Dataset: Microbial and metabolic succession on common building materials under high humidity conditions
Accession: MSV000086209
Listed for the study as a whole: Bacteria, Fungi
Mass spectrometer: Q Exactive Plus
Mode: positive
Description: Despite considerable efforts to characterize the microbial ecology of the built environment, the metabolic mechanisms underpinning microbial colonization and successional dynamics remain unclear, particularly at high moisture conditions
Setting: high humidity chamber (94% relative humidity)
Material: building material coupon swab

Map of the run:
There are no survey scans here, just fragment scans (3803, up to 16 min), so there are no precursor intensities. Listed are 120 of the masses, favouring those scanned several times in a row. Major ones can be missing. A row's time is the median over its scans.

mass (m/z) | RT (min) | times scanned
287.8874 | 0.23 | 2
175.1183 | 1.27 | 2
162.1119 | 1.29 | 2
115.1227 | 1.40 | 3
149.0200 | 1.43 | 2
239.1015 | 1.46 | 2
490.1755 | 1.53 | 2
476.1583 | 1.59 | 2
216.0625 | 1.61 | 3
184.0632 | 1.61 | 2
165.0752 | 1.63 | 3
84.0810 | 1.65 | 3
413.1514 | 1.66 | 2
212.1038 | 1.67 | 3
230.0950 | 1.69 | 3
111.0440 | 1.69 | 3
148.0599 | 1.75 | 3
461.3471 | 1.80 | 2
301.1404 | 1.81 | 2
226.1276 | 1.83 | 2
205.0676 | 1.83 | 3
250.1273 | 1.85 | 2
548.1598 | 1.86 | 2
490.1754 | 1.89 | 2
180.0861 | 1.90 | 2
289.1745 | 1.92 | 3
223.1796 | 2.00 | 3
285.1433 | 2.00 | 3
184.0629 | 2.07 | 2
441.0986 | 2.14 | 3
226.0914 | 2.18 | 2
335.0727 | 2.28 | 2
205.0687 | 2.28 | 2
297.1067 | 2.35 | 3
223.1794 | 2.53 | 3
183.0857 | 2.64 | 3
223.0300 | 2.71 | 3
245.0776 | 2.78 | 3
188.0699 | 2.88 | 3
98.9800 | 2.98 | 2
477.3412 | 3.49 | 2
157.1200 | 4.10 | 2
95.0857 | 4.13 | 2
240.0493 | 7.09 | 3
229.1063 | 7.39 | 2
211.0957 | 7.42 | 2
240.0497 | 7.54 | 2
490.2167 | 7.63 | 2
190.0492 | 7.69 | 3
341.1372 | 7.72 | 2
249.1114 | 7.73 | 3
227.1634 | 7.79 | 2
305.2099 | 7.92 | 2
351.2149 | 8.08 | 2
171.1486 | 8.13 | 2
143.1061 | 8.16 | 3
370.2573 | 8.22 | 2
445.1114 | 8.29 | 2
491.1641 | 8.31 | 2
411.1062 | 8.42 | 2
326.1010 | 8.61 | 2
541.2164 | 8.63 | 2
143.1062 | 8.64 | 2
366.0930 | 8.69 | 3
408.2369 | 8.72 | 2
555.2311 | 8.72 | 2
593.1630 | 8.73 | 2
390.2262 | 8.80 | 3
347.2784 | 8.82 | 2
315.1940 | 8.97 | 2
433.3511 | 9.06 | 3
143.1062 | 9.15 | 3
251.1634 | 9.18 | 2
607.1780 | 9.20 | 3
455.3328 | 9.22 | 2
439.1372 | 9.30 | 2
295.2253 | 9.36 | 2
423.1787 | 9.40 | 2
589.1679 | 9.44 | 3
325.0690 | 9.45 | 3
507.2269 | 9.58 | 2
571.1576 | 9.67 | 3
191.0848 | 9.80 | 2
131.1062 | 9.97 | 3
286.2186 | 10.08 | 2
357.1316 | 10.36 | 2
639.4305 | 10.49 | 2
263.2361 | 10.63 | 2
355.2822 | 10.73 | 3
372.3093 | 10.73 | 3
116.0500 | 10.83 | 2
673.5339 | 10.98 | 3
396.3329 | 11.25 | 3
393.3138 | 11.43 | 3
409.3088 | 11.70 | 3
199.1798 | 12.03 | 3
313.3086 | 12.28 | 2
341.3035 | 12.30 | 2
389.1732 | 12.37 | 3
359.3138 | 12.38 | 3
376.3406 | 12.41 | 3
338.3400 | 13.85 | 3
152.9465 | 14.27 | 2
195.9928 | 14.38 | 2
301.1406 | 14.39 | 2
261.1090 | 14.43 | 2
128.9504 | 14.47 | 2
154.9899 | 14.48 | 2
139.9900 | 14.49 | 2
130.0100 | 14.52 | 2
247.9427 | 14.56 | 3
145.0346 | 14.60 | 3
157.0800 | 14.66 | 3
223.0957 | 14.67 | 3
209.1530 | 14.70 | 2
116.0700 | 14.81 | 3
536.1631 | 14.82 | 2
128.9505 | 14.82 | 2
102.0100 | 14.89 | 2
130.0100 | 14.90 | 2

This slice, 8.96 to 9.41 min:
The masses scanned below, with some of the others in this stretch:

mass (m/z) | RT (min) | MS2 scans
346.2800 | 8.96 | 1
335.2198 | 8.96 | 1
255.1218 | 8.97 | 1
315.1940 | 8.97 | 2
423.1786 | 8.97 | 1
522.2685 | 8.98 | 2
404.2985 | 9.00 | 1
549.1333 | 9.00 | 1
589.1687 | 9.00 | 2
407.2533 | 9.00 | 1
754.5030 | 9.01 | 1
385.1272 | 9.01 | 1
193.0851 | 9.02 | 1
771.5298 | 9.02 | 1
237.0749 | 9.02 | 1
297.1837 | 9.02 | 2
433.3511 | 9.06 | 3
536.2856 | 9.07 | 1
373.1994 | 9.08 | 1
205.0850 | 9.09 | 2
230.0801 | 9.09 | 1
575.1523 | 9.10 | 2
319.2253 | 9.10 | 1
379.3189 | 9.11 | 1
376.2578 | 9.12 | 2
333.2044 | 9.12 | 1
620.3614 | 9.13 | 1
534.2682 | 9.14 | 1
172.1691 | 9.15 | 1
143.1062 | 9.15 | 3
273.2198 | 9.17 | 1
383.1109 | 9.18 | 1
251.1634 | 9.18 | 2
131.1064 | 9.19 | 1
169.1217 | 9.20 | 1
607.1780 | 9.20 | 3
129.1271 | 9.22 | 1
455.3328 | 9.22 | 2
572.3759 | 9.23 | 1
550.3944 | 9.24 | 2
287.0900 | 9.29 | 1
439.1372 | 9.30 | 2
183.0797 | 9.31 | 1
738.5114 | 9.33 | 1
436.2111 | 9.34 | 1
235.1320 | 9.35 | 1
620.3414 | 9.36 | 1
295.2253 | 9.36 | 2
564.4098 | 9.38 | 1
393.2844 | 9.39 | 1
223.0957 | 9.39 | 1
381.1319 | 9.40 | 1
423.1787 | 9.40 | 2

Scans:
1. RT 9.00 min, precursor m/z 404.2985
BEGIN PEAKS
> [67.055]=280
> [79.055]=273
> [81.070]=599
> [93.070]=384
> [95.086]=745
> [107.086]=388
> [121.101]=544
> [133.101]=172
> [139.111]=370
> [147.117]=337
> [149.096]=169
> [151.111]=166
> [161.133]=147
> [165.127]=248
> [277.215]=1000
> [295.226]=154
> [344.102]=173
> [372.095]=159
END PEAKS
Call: Ion C21H42NO6+, likely [M+NH4]+ of C21H38O6; structure open. Confidence 0.97.
Fragment ions:
- 295.226 C18H31O3+
- 277.215 C18H29O2+
- 165.127 C11H17O+
- 161.133 C12H17+
- 151.111 C10H15O+
- 149.096 C10H13O+
- 147.117 C11H15+
- 139.111 C9H15O+
- 133.101 C10H13+
- 121.101 C9H13+
- 107.086 C8H11+
- 95.086 C7H11+
- 93.070 C7H9+
- 81.070 C6H9+
- 79.055 C6H7+
- 67.055 C5H7+

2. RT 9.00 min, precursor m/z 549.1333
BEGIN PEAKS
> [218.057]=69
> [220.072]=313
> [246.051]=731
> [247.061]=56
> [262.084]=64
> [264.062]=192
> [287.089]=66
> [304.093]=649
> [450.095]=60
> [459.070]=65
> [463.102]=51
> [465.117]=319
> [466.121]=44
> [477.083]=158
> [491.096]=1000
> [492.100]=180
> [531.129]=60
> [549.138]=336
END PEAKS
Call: Tentative formulas, best first: C27H26NaO11+ 0.16.

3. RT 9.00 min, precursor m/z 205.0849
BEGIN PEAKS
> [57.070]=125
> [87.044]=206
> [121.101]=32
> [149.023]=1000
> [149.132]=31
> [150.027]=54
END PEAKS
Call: Ion formula C12H13O3+; adduct and structure open. Confidence 1.00.
Fragment ions:
- 149.023 C8H5O3+
- 87.044 C4H7O2+
- 57.070 C4H9+

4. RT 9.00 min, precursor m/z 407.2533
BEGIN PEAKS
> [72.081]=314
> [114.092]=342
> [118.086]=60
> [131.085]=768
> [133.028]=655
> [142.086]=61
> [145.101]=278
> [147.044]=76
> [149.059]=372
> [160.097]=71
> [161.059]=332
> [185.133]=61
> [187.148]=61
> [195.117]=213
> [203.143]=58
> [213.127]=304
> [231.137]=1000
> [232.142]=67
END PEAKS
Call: [M+NH4]+ of C22H31NO5; best candidate, uncertain: Purpuride D, CC(=O)NC(C(=O)OC1CCC(C)(C)C2C=CC3=C(COC3=O)C12C)C(C)C. Confidence 0.66.
Structure candidates for C22H31NO5 [M+NH4]+, most likely first:
- Purpuride D, CC(=O)NC(C(=O)OC1CCC(C)(C)C2C=CC3=C(COC3=O)C12C)C(C)C, p=66%
- not listed, p=34%
Fragment ions:
- 231.137 C15H19O2+
- 213.127 C15H17O+
- 203.143 C14H19O+
- 195.117 C15H15+
- 187.148 C14H19+
- 185.133 C14H17+
- 161.059 C10H9O2+
- 160.097 C7H14NO3+
- 149.059 C9H9O2+
- 147.044 C9H7O2+
- 145.101 C11H13+
- 142.086 C7H12NO2+
- 133.028 C8H5O2+
- 131.085 C10H11+
- 118.086 C5H12NO2+
- 114.092 C6H12NO+
- 72.081 C4H10N+

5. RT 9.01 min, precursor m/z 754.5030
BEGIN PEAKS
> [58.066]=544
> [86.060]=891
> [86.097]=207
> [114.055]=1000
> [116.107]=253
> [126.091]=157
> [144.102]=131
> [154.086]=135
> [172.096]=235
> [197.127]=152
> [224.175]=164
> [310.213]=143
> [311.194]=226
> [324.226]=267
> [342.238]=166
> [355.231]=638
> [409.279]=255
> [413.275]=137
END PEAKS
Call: Ion C37H68N7O9+, likely [M+H]+ of C37H67N7O9; structure open. Confidence 0.99.
Fragment ions:
- 310.213 C16H28N3O3+
- 224.175 C12H22N3O+
- 197.127 C8H15N5O+•
- 154.086 C8H12NO2+
- 144.102 C7H14NO2+
- 126.091 C7H12NO+
- 116.107 C6H14NO+
- 114.055 C5H8NO2+
- 86.097 C5H12N+
- 86.060 C4H8NO+
- 58.066 C3H8N+

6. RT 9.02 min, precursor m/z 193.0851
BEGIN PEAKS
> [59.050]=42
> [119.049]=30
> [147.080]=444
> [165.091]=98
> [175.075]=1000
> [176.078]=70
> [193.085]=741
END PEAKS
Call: Ion C11H13O3+, likely [M+H]+ of C11H12O3; structure open. Confidence 0.98.
Structure candidates for C11H12O3 [M+H]+, most likely first:
- 5-Methylmellein, Cc1ccc(O)c2c1CC(C)OC2=O, p=13%
- 8-methoxy-3-methyl-3,4-dihydro-1H-2-benzopyran-1-one, COc1cccc2c1C(=O)OC(C)C2, p=13%
- 8-hydroxy-3,7-dimethyl-3,4-dihydroisochromen-1-one, Cc1ccc2c(c1O)C(=O)OC(C)C2, p=5%
- 8-hydroxy-3,6-dimethyl-3,4-dihydroisochromen-1-one, Cc1cc(O)c2c(c1)CC(C)OC2=O, p=5%
- not listed, p=64%
Fragment ions:
- 193.085 C11H13O3+ precursor
- 175.075 C11H11O2+
- 165.091 C10H13O2+
- 147.080 C10H11O+
- 59.050 C3H7O+

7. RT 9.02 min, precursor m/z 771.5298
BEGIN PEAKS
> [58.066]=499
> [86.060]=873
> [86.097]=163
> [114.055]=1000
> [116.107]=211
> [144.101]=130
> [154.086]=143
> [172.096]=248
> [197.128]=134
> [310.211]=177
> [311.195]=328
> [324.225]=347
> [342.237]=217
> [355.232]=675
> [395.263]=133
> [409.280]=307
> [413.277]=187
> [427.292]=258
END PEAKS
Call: Comes out with scan 5, and the two masses fit one molecule, C37H67N7O9, as [M+H]+ there and [M+NH4]+ here. That would make the ion C37H71N8O9+.
Fragment ions:
- 310.211 C16H28N3O3+
- 197.128 C10H17N2O2+
- 154.086 C8H12NO2+
- 144.101 C7H14NO2+
- 116.107 C6H14NO+
- 114.055 C5H8NO2+
- 86.097 C5H12N+
- 86.060 C4H8NO+
- 58.066 C3H8N+

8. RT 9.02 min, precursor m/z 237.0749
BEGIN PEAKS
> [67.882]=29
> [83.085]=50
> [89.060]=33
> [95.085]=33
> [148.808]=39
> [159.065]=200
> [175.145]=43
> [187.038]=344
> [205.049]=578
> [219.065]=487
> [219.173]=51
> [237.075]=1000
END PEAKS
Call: Ion C12H13O5+, likely [M+H]+ of C12H12O5; structure open. Confidence 0.93.
Fragment ions:
- 237.075 C12H13O5+ precursor
- 219.065 C12H11O4+
- 205.049 C11H9O4+
- 187.038 C11H7O3+
- 89.060 C4H9O2+

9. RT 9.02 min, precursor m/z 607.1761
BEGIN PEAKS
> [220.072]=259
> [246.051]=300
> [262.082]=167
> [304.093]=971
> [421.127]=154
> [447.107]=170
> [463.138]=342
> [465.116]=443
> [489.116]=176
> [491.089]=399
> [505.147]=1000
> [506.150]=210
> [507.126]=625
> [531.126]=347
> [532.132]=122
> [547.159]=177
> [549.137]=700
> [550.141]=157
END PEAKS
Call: Ion formula C32H31O12+; adduct and structure open. Confidence 0.98. Class: Naphthopyrans.
Fragment ions:
- 549.137 C29H25O11+
- 547.159 C30H27O10+
- 531.126 C29H23O10+
- 507.126 C27H23O10+
- 505.147 C28H25O9+
- 489.116 C27H21O9+
- 465.116 C25H21O9+
- 463.138 C26H23O8+
- 447.107 C25H19O8+
- 421.127 C24H21O7+
- 304.093 C16H16O6+•
- 262.082 C14H14O5+•
- 246.051 C13H10O5+•
- 220.072 C12H12O4+•

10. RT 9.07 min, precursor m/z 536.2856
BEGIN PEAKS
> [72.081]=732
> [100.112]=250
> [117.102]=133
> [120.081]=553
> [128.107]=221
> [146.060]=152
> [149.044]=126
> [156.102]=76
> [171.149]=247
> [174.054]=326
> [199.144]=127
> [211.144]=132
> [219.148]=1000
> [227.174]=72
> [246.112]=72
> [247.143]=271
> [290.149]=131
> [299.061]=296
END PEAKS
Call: Ion C29H38N5O5+, likely [M+H]+ of C29H37N5O5; structure open. Confidence 0.77.
Fragment ions:
- 290.149 C15H20N3O3+
- 247.143 C14H19N2O2+
- 246.112 C14H16NO3+
- 227.174 C12H23N2O2+
- 219.148 C13H19N2O+
- 211.144 C11H19N2O2+
- 199.144 C10H19N2O2+
- 174.054 C10H8NO2+
- 171.149 C9H19N2O+
- 156.102 C8H14NO2+
- 149.044 C5H9O5+
- 146.060 C9H8NO+
- 128.107 C7H14NO+
- 120.081 C8H10N+
- 117.102 C5H13N2O+
- 100.112 C6H14N+
- 72.081 C4H10N+

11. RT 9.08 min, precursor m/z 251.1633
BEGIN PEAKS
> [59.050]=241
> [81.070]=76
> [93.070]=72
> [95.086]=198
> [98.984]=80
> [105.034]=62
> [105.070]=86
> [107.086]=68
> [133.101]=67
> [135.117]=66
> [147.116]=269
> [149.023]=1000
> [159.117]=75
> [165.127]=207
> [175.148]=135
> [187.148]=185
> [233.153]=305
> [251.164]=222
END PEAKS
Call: Ion C15H23O3+, likely [M+H]+ of C15H22O3; structure open. Confidence 0.87.
Fragment ions:
- 251.164 C15H23O3+ precursor
- 233.153 C15H21O2+
- 187.148 C14H19+
- 175.148 C13H19+
- 165.127 C11H17O+
- 159.117 C12H15+
- 147.116 C11H15+
- 135.117 C10H15+
- 133.101 C10H13+
- 107.086 C8H11+
- 105.070 C8H9+
- 105.034 C7H5O+
- 95.086 C7H11+
- 93.070 C7H9+
- 81.070 C6H9+
- 59.050 C3H7O+

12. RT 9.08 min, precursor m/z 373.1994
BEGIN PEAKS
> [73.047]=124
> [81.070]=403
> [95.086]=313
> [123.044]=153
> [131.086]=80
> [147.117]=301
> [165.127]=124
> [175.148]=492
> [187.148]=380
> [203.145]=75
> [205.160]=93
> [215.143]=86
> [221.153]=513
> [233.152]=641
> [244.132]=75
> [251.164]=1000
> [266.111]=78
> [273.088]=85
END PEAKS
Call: Ion C22H29O5+, likely [M+H]+ of C22H28O5; structure open. Confidence 0.94.
Fragment ions:
- 251.164 C15H23O3+
- 221.153 C14H21O2+
- 215.143 C15H19O+
- 187.148 C14H19+
- 175.148 C13H19+
- 165.127 C11H17O+
- 147.117 C11H15+
- 131.086 C10H11+
- 123.044 C7H7O2+
- 95.086 C7H11+
- 81.070 C6H9+

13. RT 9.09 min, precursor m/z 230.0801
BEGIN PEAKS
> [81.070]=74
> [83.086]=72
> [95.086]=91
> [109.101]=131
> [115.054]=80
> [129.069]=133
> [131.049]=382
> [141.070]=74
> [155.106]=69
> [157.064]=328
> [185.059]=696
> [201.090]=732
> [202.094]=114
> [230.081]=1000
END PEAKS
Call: Precursor loses CH3NO to 185.059. Fragments with one fitting formula: 141.070 C11H9+, 129.069 C10H9+, 115.054 C9H7+, 95.086 C7H11+, 83.086 C6H11+, 81.070 C6H9+.

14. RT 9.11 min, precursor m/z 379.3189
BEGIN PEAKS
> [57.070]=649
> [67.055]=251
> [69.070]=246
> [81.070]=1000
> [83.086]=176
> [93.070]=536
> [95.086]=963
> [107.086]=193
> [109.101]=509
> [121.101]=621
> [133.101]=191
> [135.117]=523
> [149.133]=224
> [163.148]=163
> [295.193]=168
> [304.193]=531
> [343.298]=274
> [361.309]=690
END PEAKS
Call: Ion formula C24H43O3+; adduct and structure open. Confidence 0.98.
Fragment ions:
- 361.309 C24H41O2+
- 343.298 C24H39O+
- 163.148 C12H19+
- 149.133 C11H17+
- 135.117 C10H15+
- 133.101 C10H13+
- 121.101 C9H13+
- 109.101 C8H13+
- 107.086 C8H11+
- 95.086 C7H11+
- 93.070 C7H9+
- 83.086 C6H11+
- 81.070 C6H9+
- 69.070 C5H9+
- 67.055 C5H7+
- 57.070 C4H9+

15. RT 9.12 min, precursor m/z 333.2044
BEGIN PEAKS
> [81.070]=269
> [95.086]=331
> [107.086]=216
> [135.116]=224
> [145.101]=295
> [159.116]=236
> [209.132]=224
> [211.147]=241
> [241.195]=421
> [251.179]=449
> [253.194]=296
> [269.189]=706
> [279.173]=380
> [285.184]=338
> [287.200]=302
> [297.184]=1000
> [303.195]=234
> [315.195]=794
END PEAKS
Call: Ion formula C20H29O4+; adduct and structure open. Confidence 1.00.
Fragment ions:
- 315.195 C20H27O3+
- 303.195 C19H27O3+
- 297.184 C20H25O2+
- 287.200 C19H27O2+
- 285.184 C19H25O2+
- 279.173 C20H23O+
- 269.189 C19H25O+
- 253.194 C19H25+
- 251.179 C19H23+
- 241.195 C18H25+
- 211.147 C16H19+
- 159.116 C12H15+
- 145.101 C11H13+
- 135.116 C10H15+
- 107.086 C8H11+
- 95.086 C7H11+
- 81.070 C6H9+

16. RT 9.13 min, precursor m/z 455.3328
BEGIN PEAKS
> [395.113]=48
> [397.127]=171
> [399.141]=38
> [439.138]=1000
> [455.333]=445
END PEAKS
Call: Tentative composition C24H48NaO6+. Another ion of the same compound would help confirm this. Much of the strong signal is not assigned to this ion.

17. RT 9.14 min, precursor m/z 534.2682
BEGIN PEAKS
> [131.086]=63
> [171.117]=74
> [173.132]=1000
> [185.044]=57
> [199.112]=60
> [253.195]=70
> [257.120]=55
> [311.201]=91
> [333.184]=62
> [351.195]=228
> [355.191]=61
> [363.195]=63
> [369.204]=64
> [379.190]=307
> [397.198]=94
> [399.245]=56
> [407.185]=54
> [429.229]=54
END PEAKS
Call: Ion C28H40NO9+, likely [M+NH4]+ of C28H36O9; structure open. Confidence 0.73.
Fragment ions:
- 429.229 C25H33O6+
- 407.185 C25H27O5+
- 369.204 C23H29O4+
- 355.191 C22H27O4+
- 351.195 C23H27O3+
- 311.201 C21H27O2+
- 253.195 C19H25+
- 199.112 C14H15O+
- 185.044 C8H9O5+
- 173.132 C13H17+
- 171.117 C13H15+
- 131.086 C10H11+

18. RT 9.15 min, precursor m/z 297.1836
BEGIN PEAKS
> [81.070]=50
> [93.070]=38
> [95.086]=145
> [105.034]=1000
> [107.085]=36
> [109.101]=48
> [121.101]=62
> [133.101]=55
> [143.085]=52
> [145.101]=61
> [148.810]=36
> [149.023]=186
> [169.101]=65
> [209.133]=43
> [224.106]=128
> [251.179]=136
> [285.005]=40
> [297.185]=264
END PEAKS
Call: Ion formula C20H25O2+; adduct and structure open. Confidence 0.99.
Fragment ions:
- 297.185 C20H25O2+ precursor
- 251.179 C19H23+
- 209.133 C16H17+
- 169.101 C13H13+
- 145.101 C11H13+
- 143.085 C11H11+
- 133.101 C10H13+
- 121.101 C9H13+
- 109.101 C8H13+
- 105.034 C7H5O+
- 95.086 C7H11+
- 81.070 C6H9+

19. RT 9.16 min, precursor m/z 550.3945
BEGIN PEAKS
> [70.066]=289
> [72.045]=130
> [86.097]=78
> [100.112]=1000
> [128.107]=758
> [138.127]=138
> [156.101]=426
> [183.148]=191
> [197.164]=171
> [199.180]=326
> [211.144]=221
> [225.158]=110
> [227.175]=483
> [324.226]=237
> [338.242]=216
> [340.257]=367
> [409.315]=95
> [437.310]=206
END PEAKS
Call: Tentatively CCC(C)C1NC(=O)C(C(C)C)NC(=O)C(CC(C)C)N(C)C(=O)C2CCCN2C(=O)C(CC(C)C)NC1=O or a related isomer (C29H51N5O5, [M+H]+). Confidence 0.51. Class: Carboxylic acids and derivatives.
Fragment ions:
- 437.310 C23H41N4O4+
- 409.315 C22H41N4O3+
- 340.257 C18H34N3O3+
- 338.242 C18H32N3O3+
- 324.226 C17H30N3O3+
- 227.175 C12H23N2O2+
- 225.158 C10H19N5O+•
- 211.144 C11H19N2O2+
- 199.180 C11H23N2O+
- 197.164 C11H21N2O+
- 183.148 C10H19N2O+
- 156.101 C8H14NO2+
- 138.127 C9H16N+
- 128.107 C7H14NO+
- 100.112 C6H14N+
- 86.097 C5H12N+
- 72.045 C3H6NO+
- 70.066 C4H8N+

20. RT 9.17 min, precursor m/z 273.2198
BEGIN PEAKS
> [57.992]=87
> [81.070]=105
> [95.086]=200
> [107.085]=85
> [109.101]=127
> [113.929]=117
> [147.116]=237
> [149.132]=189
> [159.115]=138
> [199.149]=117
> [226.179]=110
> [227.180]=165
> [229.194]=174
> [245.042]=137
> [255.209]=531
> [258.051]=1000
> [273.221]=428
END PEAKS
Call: Ion formula C19H29O+; adduct and structure open. Confidence 0.99.
Fragment ions:
- 273.221 C19H29O+ precursor
- 255.209 C19H27+
- 229.194 C17H25+
- 227.180 C17H23+
- 199.149 C15H19+
- 149.132 C11H17+
- 147.116 C11H15+
- 109.101 C8H13+
- 107.085 C8H11+
- 95.086 C7H11+
- 81.070 C6H9+

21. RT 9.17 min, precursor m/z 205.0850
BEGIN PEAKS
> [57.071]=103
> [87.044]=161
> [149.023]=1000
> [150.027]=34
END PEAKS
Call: Ion formula C12H13O3+; adduct and structure open. Confidence 1.00.
Fragment ions:
- 149.023 C8H5O3+
- 87.044 C4H7O2+
- 57.071 C4H9+

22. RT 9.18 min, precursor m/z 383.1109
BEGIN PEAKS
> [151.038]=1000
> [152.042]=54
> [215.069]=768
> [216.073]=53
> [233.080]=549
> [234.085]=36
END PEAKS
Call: [M+H]+ of C21H18O7; best candidate, uncertain: mitorubrin, CC=CC1=CC2=CC(=O)C(C)(OC(=O)c3c(C)cc(O)cc3O)C(=O)C2=CO1. Confidence 0.56.
Structure candidates, most likely first:
- mitorubrin, CC=CC1=CC2=CC(=O)C(C)(OC(=O)c3c(C)cc(O)cc3O)C(=O)C2=CO1 as [M+H]+, p=56%
- Purpurquinone C, CC=CC1=CC2=CC(=O)C(C)(OC(=O)c3c(C)cc(O)cc3O)C(=O)C2(O)CO1 as [M+H-H2O]+, p=3%
- Talaraculone F, Cc1cc(O)cc(O)c1C(=O)OC1C2=COC(C=CCO)=CC2=CC(=O)C1(C)O as [M+H-H2O]+, p=3%
- not listed, p=38%
Fragment ions:
- 233.080 C13H13O4+
- 215.069 C13H11O3+
- 151.038 C8H7O3+

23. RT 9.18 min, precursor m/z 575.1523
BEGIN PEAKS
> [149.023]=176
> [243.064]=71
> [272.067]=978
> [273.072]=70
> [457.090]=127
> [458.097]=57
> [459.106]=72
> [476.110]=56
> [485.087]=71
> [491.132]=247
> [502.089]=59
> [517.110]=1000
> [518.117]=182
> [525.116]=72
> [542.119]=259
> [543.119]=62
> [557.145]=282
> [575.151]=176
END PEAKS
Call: Ion C31H27O11+, likely [M+H]+ of C31H26O11; structure open. Confidence 0.95. Class: Naphthopyrans.
Structure candidates for C31H26O11 [M+H]+, most likely first:
- COc1cc(OC)c2c(O)c3c(c(-c4c(O)cc5cc(O)c6c(=O)cc(C)oc6c5c4OC)c2c1)OC(C)(O)CC3=O, p=6%
- Aurasperone F, COc1cc(OC)c2c(O)c3c(=O)cc(C)oc3c(-c3c(O)cc4cc5c(c(O)c4c3OC)C(=O)CC(C)(O)O5)c2c1, p=5%
- not listed, p=89%
Fragment ions:
- 575.151 C31H27O11+ precursor
- 557.145 C31H25O10+
- 542.119 C30H22O10+•
- 525.116 C30H21O9+
- 517.110 C28H21O10+
- 491.132 C27H23O9+
- 485.087 C27H17O9+
- 459.106 C26H19O8+
- 457.090 C26H17O8+
- 272.067 C15H12O5+•
- 243.064 C14H11O4+
- 149.023 C8H5O3+

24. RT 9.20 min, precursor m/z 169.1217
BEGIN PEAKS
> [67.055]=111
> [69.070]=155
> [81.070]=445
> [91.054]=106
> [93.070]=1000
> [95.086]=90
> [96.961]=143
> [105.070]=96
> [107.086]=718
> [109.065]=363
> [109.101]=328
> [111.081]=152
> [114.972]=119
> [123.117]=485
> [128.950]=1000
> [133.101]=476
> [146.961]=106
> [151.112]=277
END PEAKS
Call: Ion C10H17O2+, likely [M+H]+ of C10H16O2; structure open. Confidence 0.96.
Fragment ions:
- 151.112 C10H15O+
- 133.101 C10H13+
- 123.117 C9H15+
- 111.081 C7H11O+
- 109.101 C8H13+
- 109.065 C7H9O+
- 107.086 C8H11+
- 105.070 C8H9+
- 95.086 C7H11+
- 93.070 C7H9+
- 91.054 C7H7+
- 81.070 C6H9+
- 69.070 C5H9+
- 67.055 C5H7+

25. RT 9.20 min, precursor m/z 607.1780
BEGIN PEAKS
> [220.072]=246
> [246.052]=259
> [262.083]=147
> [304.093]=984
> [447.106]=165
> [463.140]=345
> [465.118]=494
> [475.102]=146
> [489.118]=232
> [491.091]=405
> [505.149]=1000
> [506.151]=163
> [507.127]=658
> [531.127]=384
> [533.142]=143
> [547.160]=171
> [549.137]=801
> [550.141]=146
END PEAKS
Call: Ion formula C32H31O12+; adduct and structure open. Confidence 0.98. Class: Naphthopyrans.
Fragment ions:
- 549.137 C29H25O11+
- 547.160 C30H27O10+
- 533.142 C29H25O10+
- 531.127 C29H23O10+
- 507.127 C27H23O10+
- 505.149 C28H25O9+
- 489.118 C27H21O9+
- 475.102 C26H19O9+
- 465.118 C25H21O9+
- 463.140 C26H23O8+
- 447.106 C25H19O8+
- 304.093 C16H16O6+•
- 262.083 C14H14O5+•
- 246.052 C13H10O5+•
- 220.072 C12H12O4+•

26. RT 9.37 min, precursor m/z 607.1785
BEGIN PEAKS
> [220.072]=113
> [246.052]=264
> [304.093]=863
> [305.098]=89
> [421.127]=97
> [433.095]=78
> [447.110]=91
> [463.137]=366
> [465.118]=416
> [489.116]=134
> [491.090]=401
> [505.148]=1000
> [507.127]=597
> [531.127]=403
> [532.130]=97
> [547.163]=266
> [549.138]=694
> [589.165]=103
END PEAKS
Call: Ion formula C32H31O12+; adduct and structure open. Confidence 0.98. Class: Naphthopyrans.
Fragment ions:
- 549.138 C29H25O11+
- 531.127 C29H23O10+
- 507.127 C27H23O10+
- 505.148 C28H25O9+
- 489.116 C27H21O9+
- 465.118 C25H21O9+
- 463.137 C26H23O8+
- 421.127 C24H21O7+
- 304.093 C16H16O6+•
- 246.052 C13H10O5+•
- 220.072 C12H12O4+•

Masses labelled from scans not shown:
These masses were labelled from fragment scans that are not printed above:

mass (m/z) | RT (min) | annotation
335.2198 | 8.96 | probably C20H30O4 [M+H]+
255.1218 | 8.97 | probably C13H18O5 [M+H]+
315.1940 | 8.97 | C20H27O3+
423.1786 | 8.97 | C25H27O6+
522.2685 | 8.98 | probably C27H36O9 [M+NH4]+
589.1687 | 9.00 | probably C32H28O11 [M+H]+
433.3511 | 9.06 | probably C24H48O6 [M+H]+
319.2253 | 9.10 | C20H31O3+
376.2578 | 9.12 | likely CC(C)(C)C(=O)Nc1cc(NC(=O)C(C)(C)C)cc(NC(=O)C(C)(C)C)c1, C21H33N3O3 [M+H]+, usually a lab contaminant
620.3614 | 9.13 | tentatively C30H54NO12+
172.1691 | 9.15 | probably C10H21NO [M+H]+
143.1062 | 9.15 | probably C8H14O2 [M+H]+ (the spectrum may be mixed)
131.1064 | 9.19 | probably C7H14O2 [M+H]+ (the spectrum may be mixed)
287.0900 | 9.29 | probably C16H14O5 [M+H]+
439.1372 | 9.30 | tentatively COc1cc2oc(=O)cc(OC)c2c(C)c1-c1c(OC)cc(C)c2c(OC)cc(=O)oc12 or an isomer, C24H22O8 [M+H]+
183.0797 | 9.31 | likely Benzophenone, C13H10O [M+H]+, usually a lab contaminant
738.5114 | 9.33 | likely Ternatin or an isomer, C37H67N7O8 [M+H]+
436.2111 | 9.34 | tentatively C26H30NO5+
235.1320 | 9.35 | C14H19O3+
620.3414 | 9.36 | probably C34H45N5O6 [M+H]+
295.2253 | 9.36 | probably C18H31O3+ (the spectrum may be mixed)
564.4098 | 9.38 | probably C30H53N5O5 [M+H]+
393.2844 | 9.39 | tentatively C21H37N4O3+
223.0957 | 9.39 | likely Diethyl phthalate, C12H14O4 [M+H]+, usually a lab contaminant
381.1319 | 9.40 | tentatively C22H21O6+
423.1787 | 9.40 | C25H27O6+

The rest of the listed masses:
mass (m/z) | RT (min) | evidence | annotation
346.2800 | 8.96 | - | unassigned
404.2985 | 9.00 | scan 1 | probably C21H38O6 [M+NH4]+
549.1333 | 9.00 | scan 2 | unassigned
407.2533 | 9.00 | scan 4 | tentatively Purpuride D, C22H31NO5 [M+NH4]+
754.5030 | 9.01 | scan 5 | probably C37H67N7O9 [M+H]+
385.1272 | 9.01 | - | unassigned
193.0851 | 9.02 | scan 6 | probably C11H12O3 [M+H]+
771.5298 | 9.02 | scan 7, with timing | probably [M+NH4]+ of the molecule that gives 754.5030 (C37H67N7O9)
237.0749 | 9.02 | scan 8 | probably C12H12O5 [M+H]+
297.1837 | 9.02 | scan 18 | C20H25O2+
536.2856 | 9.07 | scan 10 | probably C29H37N5O5 [M+H]+
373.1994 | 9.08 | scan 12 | probably C22H28O5 [M+H]+
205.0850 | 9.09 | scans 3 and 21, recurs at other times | C12H13O3+ (perhaps background, or a peak's tail)
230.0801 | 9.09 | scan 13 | unassigned
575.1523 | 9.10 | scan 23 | probably C31H26O11 [M+H]+
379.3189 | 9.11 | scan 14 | C24H43O3+
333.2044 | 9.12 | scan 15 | C20H29O4+
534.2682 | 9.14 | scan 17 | probably C28H36O9 [M+NH4]+
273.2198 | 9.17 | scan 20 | C19H29O+
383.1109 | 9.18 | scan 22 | tentatively mitorubrin, C21H18O7 [M+H]+
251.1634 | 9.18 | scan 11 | probably C15H22O3 [M+H]+
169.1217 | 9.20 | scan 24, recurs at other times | probably C10H16O2 [M+H]+ (perhaps background, or a peak's tail)
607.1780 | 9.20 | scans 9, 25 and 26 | C32H31O12+
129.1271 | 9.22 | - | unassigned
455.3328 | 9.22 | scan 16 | tentatively C24H48NaO6+ (the spectrum may be mixed)
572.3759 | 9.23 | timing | probably [M+Na]+ of the molecule that gives 550.3944 (C29H51N5O5)
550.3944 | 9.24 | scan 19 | tentatively CCC(C)C1NC(=O)C(C(C)C)NC(=O)C(CC(C)C)N(C)C(=O)C2CCCN2C(=O)C(CC(C)C)NC1=O or an isomer, C29H51N5O5 [M+H]+

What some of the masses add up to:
- At 9.01 min, 2 masses probably come from one molecule, C37H67N7O9: 754.5030 [M+H]+ and 771.5298 [M+NH4]+.
- At 9.24 min, 2 masses probably come from one molecule, tentatively CCC(C)C1NC(=O)C(C(C)C)NC(=O)C(CC(C)C)N(C)C(=O)C2CCCN2C(=O)C(CC(C)C)NC1=O or an isomer (C29H51N5O5): 550.3944 [M+H]+ and 572.3759 [M+Na]+.